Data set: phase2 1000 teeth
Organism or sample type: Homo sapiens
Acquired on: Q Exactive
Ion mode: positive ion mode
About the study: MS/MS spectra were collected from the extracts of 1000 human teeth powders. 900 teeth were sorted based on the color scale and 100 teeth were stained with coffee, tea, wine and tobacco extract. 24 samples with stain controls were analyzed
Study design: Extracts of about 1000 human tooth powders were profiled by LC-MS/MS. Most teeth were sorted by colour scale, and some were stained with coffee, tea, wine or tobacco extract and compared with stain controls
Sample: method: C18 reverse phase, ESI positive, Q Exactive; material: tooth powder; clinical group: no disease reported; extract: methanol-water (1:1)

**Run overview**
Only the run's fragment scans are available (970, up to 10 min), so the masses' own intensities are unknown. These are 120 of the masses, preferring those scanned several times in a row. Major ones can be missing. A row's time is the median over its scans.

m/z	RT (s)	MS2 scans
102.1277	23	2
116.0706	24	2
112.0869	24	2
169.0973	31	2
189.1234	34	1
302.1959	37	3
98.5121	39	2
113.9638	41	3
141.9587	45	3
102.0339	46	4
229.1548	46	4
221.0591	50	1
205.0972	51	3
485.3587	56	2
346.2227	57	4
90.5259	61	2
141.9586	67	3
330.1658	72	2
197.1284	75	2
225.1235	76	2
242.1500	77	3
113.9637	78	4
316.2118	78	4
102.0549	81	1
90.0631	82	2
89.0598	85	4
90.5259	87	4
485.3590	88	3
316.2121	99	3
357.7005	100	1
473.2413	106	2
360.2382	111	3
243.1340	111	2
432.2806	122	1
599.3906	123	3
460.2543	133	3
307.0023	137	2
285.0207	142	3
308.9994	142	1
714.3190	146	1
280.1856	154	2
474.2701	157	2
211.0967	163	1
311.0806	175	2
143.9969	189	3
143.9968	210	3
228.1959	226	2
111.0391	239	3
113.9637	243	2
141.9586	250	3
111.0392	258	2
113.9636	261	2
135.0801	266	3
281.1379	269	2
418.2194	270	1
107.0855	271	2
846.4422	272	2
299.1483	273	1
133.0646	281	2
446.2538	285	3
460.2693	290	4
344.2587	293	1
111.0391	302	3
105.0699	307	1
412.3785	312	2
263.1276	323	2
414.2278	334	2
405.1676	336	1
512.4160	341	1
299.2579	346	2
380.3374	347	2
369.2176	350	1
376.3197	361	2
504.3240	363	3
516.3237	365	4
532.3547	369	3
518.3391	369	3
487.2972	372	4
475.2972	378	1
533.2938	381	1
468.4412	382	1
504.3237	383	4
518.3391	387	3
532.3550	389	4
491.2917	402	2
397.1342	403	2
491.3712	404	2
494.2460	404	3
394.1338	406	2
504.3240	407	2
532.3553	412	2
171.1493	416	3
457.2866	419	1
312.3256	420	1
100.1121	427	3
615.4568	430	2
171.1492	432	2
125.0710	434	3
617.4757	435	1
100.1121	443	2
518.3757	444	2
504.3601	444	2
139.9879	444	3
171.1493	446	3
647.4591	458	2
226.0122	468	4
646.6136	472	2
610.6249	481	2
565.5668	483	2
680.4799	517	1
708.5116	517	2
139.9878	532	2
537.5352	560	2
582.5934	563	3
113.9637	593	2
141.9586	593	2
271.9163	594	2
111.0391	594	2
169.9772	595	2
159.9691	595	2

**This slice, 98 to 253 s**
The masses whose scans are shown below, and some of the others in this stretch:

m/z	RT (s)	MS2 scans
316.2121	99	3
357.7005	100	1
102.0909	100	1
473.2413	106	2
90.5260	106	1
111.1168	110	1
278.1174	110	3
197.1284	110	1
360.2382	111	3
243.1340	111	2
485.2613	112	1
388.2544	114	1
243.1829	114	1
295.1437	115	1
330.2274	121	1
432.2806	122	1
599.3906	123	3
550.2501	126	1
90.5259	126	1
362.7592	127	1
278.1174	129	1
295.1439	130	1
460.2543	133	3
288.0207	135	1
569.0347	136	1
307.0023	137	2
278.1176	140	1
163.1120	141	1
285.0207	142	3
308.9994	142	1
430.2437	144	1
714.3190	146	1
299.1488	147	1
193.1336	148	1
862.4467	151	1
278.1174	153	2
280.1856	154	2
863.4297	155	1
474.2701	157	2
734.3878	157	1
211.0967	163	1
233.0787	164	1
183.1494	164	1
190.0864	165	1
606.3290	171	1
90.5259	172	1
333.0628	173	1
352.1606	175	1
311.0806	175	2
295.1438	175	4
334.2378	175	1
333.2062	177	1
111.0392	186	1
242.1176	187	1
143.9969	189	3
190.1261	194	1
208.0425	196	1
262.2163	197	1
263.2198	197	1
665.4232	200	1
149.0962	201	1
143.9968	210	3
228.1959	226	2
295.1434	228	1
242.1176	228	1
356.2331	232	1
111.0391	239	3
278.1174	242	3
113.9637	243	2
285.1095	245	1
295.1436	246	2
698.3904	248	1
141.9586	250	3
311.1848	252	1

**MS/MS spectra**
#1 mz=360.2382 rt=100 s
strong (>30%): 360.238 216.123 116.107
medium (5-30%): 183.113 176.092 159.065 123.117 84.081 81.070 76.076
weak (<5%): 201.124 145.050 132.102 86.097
Likely formula C18H33NO6 ([M+H]+, ion C18H34NO6+).
Assigned peaks: 360.238: C18H34NO6+ (precursor); 216.123: C10H18NO4+; 176.092: C7H14NO4+; 159.065: C7H11O4+; 145.050: C6H9O4+; 132.102: C6H14NO2+; 123.117: C9H15+; 116.107: C6H14NO+; 86.097: C5H12N+; 84.081: C5H10N+; 81.070: C6H9+; 76.076: C3H10NO+

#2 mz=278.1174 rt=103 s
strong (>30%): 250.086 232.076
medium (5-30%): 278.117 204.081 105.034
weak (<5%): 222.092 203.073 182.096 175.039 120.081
[M+H]+ of Ethyl 2-cyano-3,3-diphenylacrylate (C18H15NO2); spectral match. CCOC(=O)C(C#N)=C(c1ccccc1)c1ccccc1.
Assigned peaks: 278.117: C18H16NO2+ (precursor); 250.086: C16H12NO2+ (loss of C2H4); 232.076: C16H10NO+ (loss of C2H6O); 222.092: C15H12NO+ (loss of C3H4O); 204.081: C15H10N+ (*C(C#N)=C(c1ccccc1)c1ccccc1); 182.096: C13H12N+ (loss of C5H4O2); 105.034: C7H5O+

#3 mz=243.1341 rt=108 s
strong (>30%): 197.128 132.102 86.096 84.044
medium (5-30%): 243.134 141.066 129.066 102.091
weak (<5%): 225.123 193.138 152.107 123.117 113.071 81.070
Ion formula C11H19N2O4+; adduct and structure open.
Assigned peaks: 243.134: C11H19N2O4+ (precursor); 197.128: C10H17N2O2+ (loss of CH2O2); 141.066: C6H9N2O2+; 132.102: C6H14NO2+; 129.066: C5H9N2O2+; 102.091: C5H12NO+; 86.096: C5H12N+; 84.044: C4H6NO+

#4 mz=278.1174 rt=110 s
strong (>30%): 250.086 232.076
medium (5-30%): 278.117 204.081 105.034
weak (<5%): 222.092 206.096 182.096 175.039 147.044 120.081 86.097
Neutral formula C18H15NO2 ([M+H]+); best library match Ethyl 2-cyano-3,3-diphenylacrylate, SMILES CCOC(=O)C(C#N)=C(c1ccccc1)c1ccccc1.
Assigned peaks: 278.117: C18H16NO2+ (precursor); 250.086: C16H12NO2+ (loss of C2H4); 232.076: C16H10NO+ (loss of C2H6O); 222.092: C15H12NO+ (loss of C3H4O); 206.096: C15H12N+ (*C(C#N)=C(c1ccccc1)c1ccccc1); 204.081: C15H10N+ (*C(C#N)=C(c1ccccc1)c1ccccc1); 182.096: C13H12N+ (loss of C5H4O2); 147.044: C9H7O2+; 105.034: C7H5O+

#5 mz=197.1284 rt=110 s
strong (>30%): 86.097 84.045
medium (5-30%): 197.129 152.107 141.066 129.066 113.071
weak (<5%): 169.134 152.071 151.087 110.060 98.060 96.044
Ion formula C10H17N2O2+; adduct and structure open.
Assigned peaks: 197.129: C10H17N2O2+ (precursor); 152.107: C9H14NO+ (loss of CH3NO); 141.066: C6H9N2O2+ (loss of C4H8); 129.066: C5H9N2O2+ (loss of C5H8); 113.071: C5H9N2O+ (loss of C5H8O); 96.044: C5H6NO+; 86.097: C5H12N+; 84.045: C4H6NO+

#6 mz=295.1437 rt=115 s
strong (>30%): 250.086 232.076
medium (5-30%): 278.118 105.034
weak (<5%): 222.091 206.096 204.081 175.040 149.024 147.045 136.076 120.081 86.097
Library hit: Ethyl 2-cyano-3,3-diphenylacrylate; C18H15NO2; [M+NH4]+; CCOC(=O)C(C#N)=C(c1ccccc1)c1ccccc1.
Assigned peaks: 278.118: C18H16NO2+ (loss of NH3); 250.086: C16H12NO2+ (loss of C2H7N); 232.076: C16H10NO+ (*C(=O)C(C#N)=C(c1ccccc1)c1ccccc1); 222.091: C15H12NO+ (loss of C3H7NO); 204.081: C15H10N+ (*C(C#N)=C(c1ccccc1)c1ccccc1); 105.034: C7H5O+

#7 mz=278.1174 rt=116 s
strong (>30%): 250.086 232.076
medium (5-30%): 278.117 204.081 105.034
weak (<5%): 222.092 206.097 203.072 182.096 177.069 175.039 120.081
Neutral formula C18H15NO2 ([M+H]+); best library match Ethyl 2-cyano-3,3-diphenylacrylate, SMILES c1(C(=C(C#N)C(=O)OCC)c2ccccc2)ccccc1.
Assigned peaks: 278.117: C18H16NO2+ (precursor); 250.086: C16H12NO2+ (loss of C2H4); 232.076: C16H10NO+ (loss of C2H6O); 222.092: C15H12NO+ (loss of C3H4O); 206.097: C15H12N+ (*C(C#N)=C(c1ccccc1)c1ccccc1); 204.081: C15H10N+ (*C(C#N)=C(c1ccccc1)c1ccccc1); 182.096: C13H12N+ (loss of C5H4O2); 105.034: C7H5O+

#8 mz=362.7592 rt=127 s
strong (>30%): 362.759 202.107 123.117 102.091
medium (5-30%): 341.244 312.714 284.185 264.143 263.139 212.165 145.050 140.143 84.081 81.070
Low-mass fragments fit 140.143 C9H18N+, 123.117 C9H15+, 102.091 C5H12NO+, 84.081 C5H10N+, 81.070 C6H9+.

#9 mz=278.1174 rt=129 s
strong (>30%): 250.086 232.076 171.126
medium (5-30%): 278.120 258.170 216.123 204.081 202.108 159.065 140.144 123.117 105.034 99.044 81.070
Ethyl 2-cyano-3,3-diphenylacrylate, CCOC(=O)C(C#N)=C(c1ccccc1)c1ccccc1 or a close isomer (C18H15NO2, [M+H]+).
Chance of each structure for C18H15NO2 [M+H]+: Ethyl 2-cyano-3,3-diphenylacrylate, CCOC(=O)C(C#N)=C(c1ccccc1)c1ccccc1 (0.33); something else (0.67)
Assigned peaks: 278.120: C18H16NO2+ (precursor); 250.086: C16H12NO2+ (loss of C2H4); 232.076: C16H10NO+ (loss of C2H6O); 204.081: C15H10N+ (loss of C3H6O2); 105.034: C7H5O+; 99.044: C5H7O2+; 81.070: C6H9+

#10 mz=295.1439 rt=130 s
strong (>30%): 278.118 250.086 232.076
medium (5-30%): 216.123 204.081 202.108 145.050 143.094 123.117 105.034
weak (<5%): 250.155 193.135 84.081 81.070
[M+NH4]+ of C18H15NO2. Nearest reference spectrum Ethyl 2-cyano-3,3-diphenylacrylate, c1ccc(C(=C(C#N)C(=O)OCC)c2ccccc2)cc1; the fit is partial, so an isomer is as likely.
Assigned peaks: 278.118: C18H16NO2+ (loss of NH3); 250.086: C16H12NO2+ (loss of C2H7N); 232.076: C16H10NO+; 204.081: C15H10N+ (loss of C3H9NO2); 105.034: C7H5O+

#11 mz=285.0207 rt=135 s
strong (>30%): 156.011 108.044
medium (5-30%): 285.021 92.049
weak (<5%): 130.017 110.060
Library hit: Sulfachloropyridazine; C10H9ClN4O2S; [M+H]+; Nc1ccc(S(=O)(=O)Nc2ccc(Cl)nn2)cc1.
Assigned peaks: 285.021: C10H10ClN4O2S+ (precursor); 156.011: C6H6NO2S+ (*S(=O)(=O)c1ccc(N)cc1); 130.017: C4H5ClN3+ (*Nc1ccc(Cl)nn1); 110.060: C6H8NO+; 108.044: C6H6NO+; 92.049: C6H6N+ (*c1ccc(N)cc1)

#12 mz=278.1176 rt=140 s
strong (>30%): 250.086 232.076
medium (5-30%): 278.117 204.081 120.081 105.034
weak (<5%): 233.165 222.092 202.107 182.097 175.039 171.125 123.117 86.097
Putatively Ethyl 2-cyano-3,3-diphenylacrylate (C18H15NO2, [M+H]+): CCOC(=O)C(C#N)=C(c1ccccc1)c1ccccc1.
Assigned peaks: 278.117: C18H16NO2+ (precursor); 250.086: C16H12NO2+ (loss of C2H4); 232.076: C16H10NO+ (loss of C2H6O); 222.092: C15H12NO+ (loss of C3H4O); 204.081: C15H10N+ (*C(C#N)=C(c1ccccc1)c1ccccc1); 182.097: C13H12N+ (loss of C5H4O2); 105.034: C7H5O+

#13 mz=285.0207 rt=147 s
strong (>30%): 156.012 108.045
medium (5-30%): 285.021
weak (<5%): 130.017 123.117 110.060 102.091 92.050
Neutral formula C10H9ClN4O2S ([M+H]+); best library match Sulfachloropyridazine, SMILES Nc1ccc(S(=O)(=O)Nc2ccc(Cl)nn2)cc1.
Assigned peaks: 285.021: C10H10ClN4O2S+ (precursor); 156.012: C6H6NO2S+ (*S(=O)(=O)c1ccc(N)cc1); 130.017: C4H5ClN3+ (*Nc1ccc(Cl)nn1); 110.060: C6H8NO+; 108.045: C6H6NO+; 92.050: C6H6N+ (*c1ccc(N)cc1)

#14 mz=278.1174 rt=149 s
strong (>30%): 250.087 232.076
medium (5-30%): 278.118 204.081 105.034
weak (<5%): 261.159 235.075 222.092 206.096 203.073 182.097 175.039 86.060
[M+H]+ of Ethyl 2-cyano-3,3-diphenylacrylate (C18H15NO2); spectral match. CCOC(=O)C(C#N)=C(c1ccccc1)c1ccccc1.
Assigned peaks: 278.118: C18H16NO2+ (precursor); 250.087: C16H12NO2+ (loss of C2H4); 235.075: C16H11O2+ (loss of C2H5N); 232.076: C16H10NO+ (loss of C2H6O); 222.092: C15H12NO+ (loss of C3H4O); 206.096: C15H12N+ (*C(C#N)=C(c1ccccc1)c1ccccc1); 204.081: C15H10N+ (*C(C#N)=C(c1ccccc1)c1ccccc1); 182.097: C13H12N+ (loss of C5H4O2); 105.034: C7H5O+

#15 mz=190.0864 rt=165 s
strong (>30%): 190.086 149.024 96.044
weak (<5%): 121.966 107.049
Ion formula C11H12NO2+; adduct and structure open.
Chance of each structure for C11H11NO2 [M+H]+: 4-[(5-methyl-1,3-oxazol-2-yl)methyl]phenol, Cc1cnc(Cc2ccc(O)cc2)o1 (0.13); something else (0.87)
Assigned peaks: 190.086: C11H12NO2+ (precursor); 96.044: C5H6NO+ (loss of C6H6O)

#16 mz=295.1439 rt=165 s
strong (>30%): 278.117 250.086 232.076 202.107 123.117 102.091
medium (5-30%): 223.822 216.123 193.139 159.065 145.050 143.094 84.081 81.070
Ion formula C18H19N2O2+; adduct and structure open.
Assigned peaks: 278.117: C18H16NO2+ (loss of NH3); 250.086: C16H12NO2+ (loss of C2H7N); 232.076: C16H10NO+; 102.091: C5H12NO+; 84.081: C5H10N+; 81.070: C6H9+

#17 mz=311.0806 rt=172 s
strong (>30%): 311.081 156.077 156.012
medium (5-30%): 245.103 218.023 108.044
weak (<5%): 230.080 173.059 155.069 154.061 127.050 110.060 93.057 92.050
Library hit: Sulfadimethoxine; C12H14N4O4S; [M+H]+; COc1cc(NS(=O)(=O)c2ccc(N)cc2)nc(OC)n1.
Assigned peaks: 311.081: C12H15N4O4S+ (precursor); 245.103: C12H13N4O2+ (loss of H2O2S); 218.023: C6H8N3O4S+ (*S(=O)(=O)Nc1cc(OC)nc(OC)n1); 156.077: C6H10N3O2+ (*Nc1cc(OC)nc(OC)n1); 156.012: C6H6NO2S+ (*S(=O)(=O)c1ccc(N)cc1); 154.061: C6H8N3O2+ (*Nc1cc(OC)nc(OC)n1); 127.050: C5H7N2O2+; 110.060: C6H8NO+; 108.044: C6H6NO+; 92.050: C6H6N+ (*c1ccc(N)cc1)

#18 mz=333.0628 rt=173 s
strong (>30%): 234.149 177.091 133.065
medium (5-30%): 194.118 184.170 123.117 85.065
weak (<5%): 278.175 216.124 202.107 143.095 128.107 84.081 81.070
Appears at about the same time as scan 17, and together they fit one molecule, C12H14N4O4S, as [M+H]+ there and [M+Na]+ here. Sulfadimethoxine, COc1cc(NS(=O)(=O)c2ccc(N)cc2)nc(OC)n1 or a close isomer (C12H14N4O4S, [M+Na]+). Another ion of the same compound would help confirm this.
Assigned peaks: 133.065: C9H9O+; 85.065: C5H9O+; 84.081: C5H10N+

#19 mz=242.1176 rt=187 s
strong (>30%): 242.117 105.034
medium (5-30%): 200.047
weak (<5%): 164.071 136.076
Ion formula C15H16NO2+; adduct and structure open.
Assigned peaks: 242.117: C15H16NO2+ (precursor); 105.034: C7H5O+

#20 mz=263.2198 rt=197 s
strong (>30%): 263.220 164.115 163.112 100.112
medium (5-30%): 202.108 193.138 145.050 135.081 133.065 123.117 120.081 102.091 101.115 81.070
Ion formula C17H28NO+; adduct and structure open. The selected precursor is its M+1 isotope peak.

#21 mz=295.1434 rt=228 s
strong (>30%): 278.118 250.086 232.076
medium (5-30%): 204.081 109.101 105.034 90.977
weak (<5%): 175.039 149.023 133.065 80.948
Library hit: Ethyl 2-cyano-3,3-diphenylacrylate; C18H15NO2; [M+NH4]+; CCOC(=O)C(C#N)=C(c1ccccc1)c1ccccc1.
Assigned peaks: 278.118: C18H16NO2+ (loss of NH3); 250.086: C16H12NO2+ (loss of C2H7N); 232.076: C16H10NO+ (*C(=O)C(C#N)=C(c1ccccc1)c1ccccc1); 204.081: C15H10N+ (*C(C#N)=C(c1ccccc1)c1ccccc1); 105.034: C7H5O+

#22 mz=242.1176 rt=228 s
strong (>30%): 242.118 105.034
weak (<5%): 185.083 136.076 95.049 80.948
Ion formula C15H16NO2+; adduct and structure open.
Assigned peaks: 242.118: C15H16NO2+ (precursor); 105.034: C7H5O+

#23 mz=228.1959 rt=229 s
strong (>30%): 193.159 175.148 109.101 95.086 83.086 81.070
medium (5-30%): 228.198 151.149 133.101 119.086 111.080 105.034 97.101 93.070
Ion formula C13H26NO2+; adduct and structure open.
Assigned peaks: 228.198: C13H26NO2+ (precursor); 193.159: C13H21O+ (loss of H2O + NH3); 175.148: C13H19+ (loss of 2 H2O + NH3); 151.149: C11H19+ (loss of C2H7NO2); 133.101: C10H13+; 119.086: C9H11+; 111.080: C7H11O+; 109.101: C8H13+; 97.101: C7H13+; 95.086: C7H11+; 93.070: C7H9+; 83.086: C6H11+; 81.070: C6H9+

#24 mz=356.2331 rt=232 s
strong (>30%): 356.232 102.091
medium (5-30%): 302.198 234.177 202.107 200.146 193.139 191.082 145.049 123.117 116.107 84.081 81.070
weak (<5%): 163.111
Ion formula probably C21H30N3O2+.
Assigned peaks: 356.232: C21H30N3O2+ (precursor); 302.198: C18H26N2O2+•; 191.082: C10H11N2O2+; 163.111: C11H15O+; 123.117: C9H15+; 116.107: C6H14NO+; 102.091: C5H12NO+; 84.081: C5H10N+; 81.070: C6H9+

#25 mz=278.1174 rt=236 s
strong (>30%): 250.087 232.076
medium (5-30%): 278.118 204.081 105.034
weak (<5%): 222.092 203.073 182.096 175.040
Level 2: Ethyl 2-cyano-3,3-diphenylacrylate | C18H15NO2 | [M+H]+ | CCOC(=O)C(C#N)=C(c1ccccc1)c1ccccc1.
Assigned peaks: 278.118: C18H16NO2+ (precursor); 250.087: C16H12NO2+ (loss of C2H4); 232.076: C16H10NO+ (loss of C2H6O); 222.092: C15H12NO+ (loss of C3H4O); 204.081: C15H10N+ (*C(C#N)=C(c1ccccc1)c1ccccc1); 182.096: C13H12N+ (loss of C5H4O2); 105.034: C7H5O+

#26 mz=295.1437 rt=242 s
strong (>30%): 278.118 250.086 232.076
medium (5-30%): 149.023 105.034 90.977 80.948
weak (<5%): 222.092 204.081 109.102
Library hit: Ethyl 2-cyano-3,3-diphenylacrylate; C18H15NO2; [M+NH4]+; CCOC(=O)C(C#N)=C(c1ccccc1)c1ccccc1.
Assigned peaks: 278.118: C18H16NO2+ (loss of NH3); 250.086: C16H12NO2+ (loss of C2H7N); 232.076: C16H10NO+ (*C(=O)C(C#N)=C(c1ccccc1)c1ccccc1); 222.092: C15H12NO+ (loss of C3H7NO); 204.081: C15H10N+ (*C(C#N)=C(c1ccccc1)c1ccccc1); 105.034: C7H5O+

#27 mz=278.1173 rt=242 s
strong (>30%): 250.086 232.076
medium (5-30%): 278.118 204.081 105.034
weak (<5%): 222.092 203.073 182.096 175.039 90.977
Neutral formula C18H15NO2 ([M+H]+); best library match Ethyl 2-cyano-3,3-diphenylacrylate, SMILES CCOC(=O)C(C#N)=C(c1ccccc1)c1ccccc1.
Assigned peaks: 278.118: C18H16NO2+ (precursor); 250.086: C16H12NO2+ (loss of C2H4); 232.076: C16H10NO+ (loss of C2H6O); 222.092: C15H12NO+ (loss of C3H4O); 204.081: C15H10N+ (*C(C#N)=C(c1ccccc1)c1ccccc1); 182.096: C13H12N+ (loss of C5H4O2); 105.034: C7H5O+

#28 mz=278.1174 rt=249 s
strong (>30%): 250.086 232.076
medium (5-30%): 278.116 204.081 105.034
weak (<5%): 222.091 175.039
Ion formula C18H16NO2+; adduct and structure open.
Assigned peaks: 278.116: C18H16NO2+ (precursor); 250.086: C16H12NO2+ (loss of C2H4); 232.076: C16H10NO+ (loss of C2H6O); 204.081: C15H10N+ (loss of C3H6O2); 105.034: C7H5O+

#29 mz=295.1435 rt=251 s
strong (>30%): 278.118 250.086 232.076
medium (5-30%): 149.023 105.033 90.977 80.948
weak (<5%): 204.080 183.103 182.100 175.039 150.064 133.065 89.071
Neutral formula C18H15NO2 ([M+NH4]+); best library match Ethyl 2-cyano-3,3-diphenylacrylate, SMILES CCOC(=O)C(C#N)=C(c1ccccc1)c1ccccc1.
Assigned peaks: 278.118: C18H16NO2+ (loss of NH3); 250.086: C16H12NO2+ (loss of C2H7N); 232.076: C16H10NO+ (*C(=O)C(C#N)=C(c1ccccc1)c1ccccc1); 204.080: C15H10N+ (*C(C#N)=C(c1ccccc1)c1ccccc1); 105.033: C7H5O+

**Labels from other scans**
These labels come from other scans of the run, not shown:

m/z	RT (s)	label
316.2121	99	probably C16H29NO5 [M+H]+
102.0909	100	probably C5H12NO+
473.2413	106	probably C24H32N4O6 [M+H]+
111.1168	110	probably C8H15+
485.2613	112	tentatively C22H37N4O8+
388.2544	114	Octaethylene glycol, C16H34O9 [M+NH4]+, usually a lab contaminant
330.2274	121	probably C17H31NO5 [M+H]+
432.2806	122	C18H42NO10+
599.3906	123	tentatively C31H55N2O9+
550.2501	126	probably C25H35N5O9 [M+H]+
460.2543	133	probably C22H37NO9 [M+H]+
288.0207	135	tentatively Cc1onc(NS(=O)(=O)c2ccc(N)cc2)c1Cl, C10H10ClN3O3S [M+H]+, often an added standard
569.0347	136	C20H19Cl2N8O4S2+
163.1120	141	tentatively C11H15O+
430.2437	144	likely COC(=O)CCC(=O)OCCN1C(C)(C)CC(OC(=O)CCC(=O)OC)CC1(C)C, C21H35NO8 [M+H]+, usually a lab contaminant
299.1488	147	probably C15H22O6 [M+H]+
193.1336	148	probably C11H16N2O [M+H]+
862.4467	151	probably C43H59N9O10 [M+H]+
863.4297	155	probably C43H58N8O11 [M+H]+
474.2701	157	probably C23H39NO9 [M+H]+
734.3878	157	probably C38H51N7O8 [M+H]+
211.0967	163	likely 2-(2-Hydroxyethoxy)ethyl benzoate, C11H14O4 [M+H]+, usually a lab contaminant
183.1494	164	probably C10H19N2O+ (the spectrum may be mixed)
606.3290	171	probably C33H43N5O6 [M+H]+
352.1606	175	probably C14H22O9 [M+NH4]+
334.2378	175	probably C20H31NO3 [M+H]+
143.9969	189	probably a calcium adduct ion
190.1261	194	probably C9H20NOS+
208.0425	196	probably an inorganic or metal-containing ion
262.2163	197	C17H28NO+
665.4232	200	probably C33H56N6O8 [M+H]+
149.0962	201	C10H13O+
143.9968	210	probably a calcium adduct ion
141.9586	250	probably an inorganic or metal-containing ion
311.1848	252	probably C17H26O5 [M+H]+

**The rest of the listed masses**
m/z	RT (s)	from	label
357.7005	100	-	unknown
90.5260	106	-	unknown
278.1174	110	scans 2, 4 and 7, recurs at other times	putatively Ethyl 2-cyano-3,3-diphenylacrylate, C18H15NO2 [M+H]+ (perhaps background, or a peak's tail)
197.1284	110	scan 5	C10H17N2O2+
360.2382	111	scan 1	probably C18H33NO6 [M+H]+
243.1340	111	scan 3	C11H19N2O4+
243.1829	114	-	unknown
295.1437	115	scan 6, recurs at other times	putatively Ethyl 2-cyano-3,3-diphenylacrylate, C18H15NO2 [M+NH4]+ (perhaps background, or a peak's tail)
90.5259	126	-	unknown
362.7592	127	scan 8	unknown
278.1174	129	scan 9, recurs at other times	Ethyl 2-cyano-3,3-diphenylacrylate or an isomer, C18H15NO2 [M+H]+ (perhaps background, or a peak's tail)
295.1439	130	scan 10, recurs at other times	tentatively Ethyl 2-cyano-3,3-diphenylacrylate or an isomer, C18H15NO2 [M+NH4]+ (perhaps background, or a peak's tail)
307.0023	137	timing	probably [M+Na]+ of the molecule that gives 285.0207 (putatively Sulfachloropyridazine), often an added standard
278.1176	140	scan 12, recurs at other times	putatively Ethyl 2-cyano-3,3-diphenylacrylate, C18H15NO2 [M+H]+ (perhaps background, or a peak's tail)
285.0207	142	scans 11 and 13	putatively Sulfachloropyridazine, C10H9ClN4O2S [M+H]+, often an added standard
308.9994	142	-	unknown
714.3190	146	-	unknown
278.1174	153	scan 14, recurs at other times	putatively Ethyl 2-cyano-3,3-diphenylacrylate, C18H15NO2 [M+H]+ (perhaps background, or a peak's tail)
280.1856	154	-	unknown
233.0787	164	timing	probably [M+Na]+ of the molecule that gives 211.0967 (likely 2-(2-Hydroxyethoxy)ethyl benzoate), usually a lab contaminant
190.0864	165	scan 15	C11H12NO2+
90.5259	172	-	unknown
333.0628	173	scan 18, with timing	probably [M+Na]+ of the molecule that gives 311.0806 (putatively Sulfadimethoxine), often an added standard
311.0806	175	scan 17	putatively Sulfadimethoxine, C12H14N4O4S [M+H]+, often an added standard
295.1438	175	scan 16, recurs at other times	C18H19N2O2+ (perhaps background, or a peak's tail)
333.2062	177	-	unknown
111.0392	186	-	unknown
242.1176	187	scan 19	C15H16NO2+
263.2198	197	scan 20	perhaps an isotope peak of C17H28NO+
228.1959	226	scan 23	C13H26NO2+
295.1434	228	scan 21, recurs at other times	putatively Ethyl 2-cyano-3,3-diphenylacrylate, C18H15NO2 [M+NH4]+ (perhaps background, or a peak's tail)
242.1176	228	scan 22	C15H16NO2+
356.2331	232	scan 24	tentatively C21H30N3O2+
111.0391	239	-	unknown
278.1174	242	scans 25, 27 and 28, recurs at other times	putatively Ethyl 2-cyano-3,3-diphenylacrylate, C18H15NO2 [M+H]+ (perhaps background, or a peak's tail)
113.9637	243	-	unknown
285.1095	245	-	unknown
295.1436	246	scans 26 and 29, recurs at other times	putatively Ethyl 2-cyano-3,3-diphenylacrylate, C18H15NO2 [M+NH4]+ (perhaps background, or a peak's tail)
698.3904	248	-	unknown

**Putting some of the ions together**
- At 142 s, 2 masses probably come from one molecule, putatively Sulfachloropyridazine (C10H9ClN4O2S), often an added standard: 285.0207 [M+H]+ and 307.0023 [M+Na]+.
- At 163 s, 2 masses probably come from one molecule, likely 2-(2-Hydroxyethoxy)ethyl benzoate (C11H14O4), usually a lab contaminant: 211.0967 [M+H]+ and 233.0787 [M+Na]+.
- At 175 s, 2 masses probably come from one molecule, putatively Sulfadimethoxine (C12H14N4O4S), often an added standard: 311.0806 [M+H]+ and 333.0628 [M+Na]+.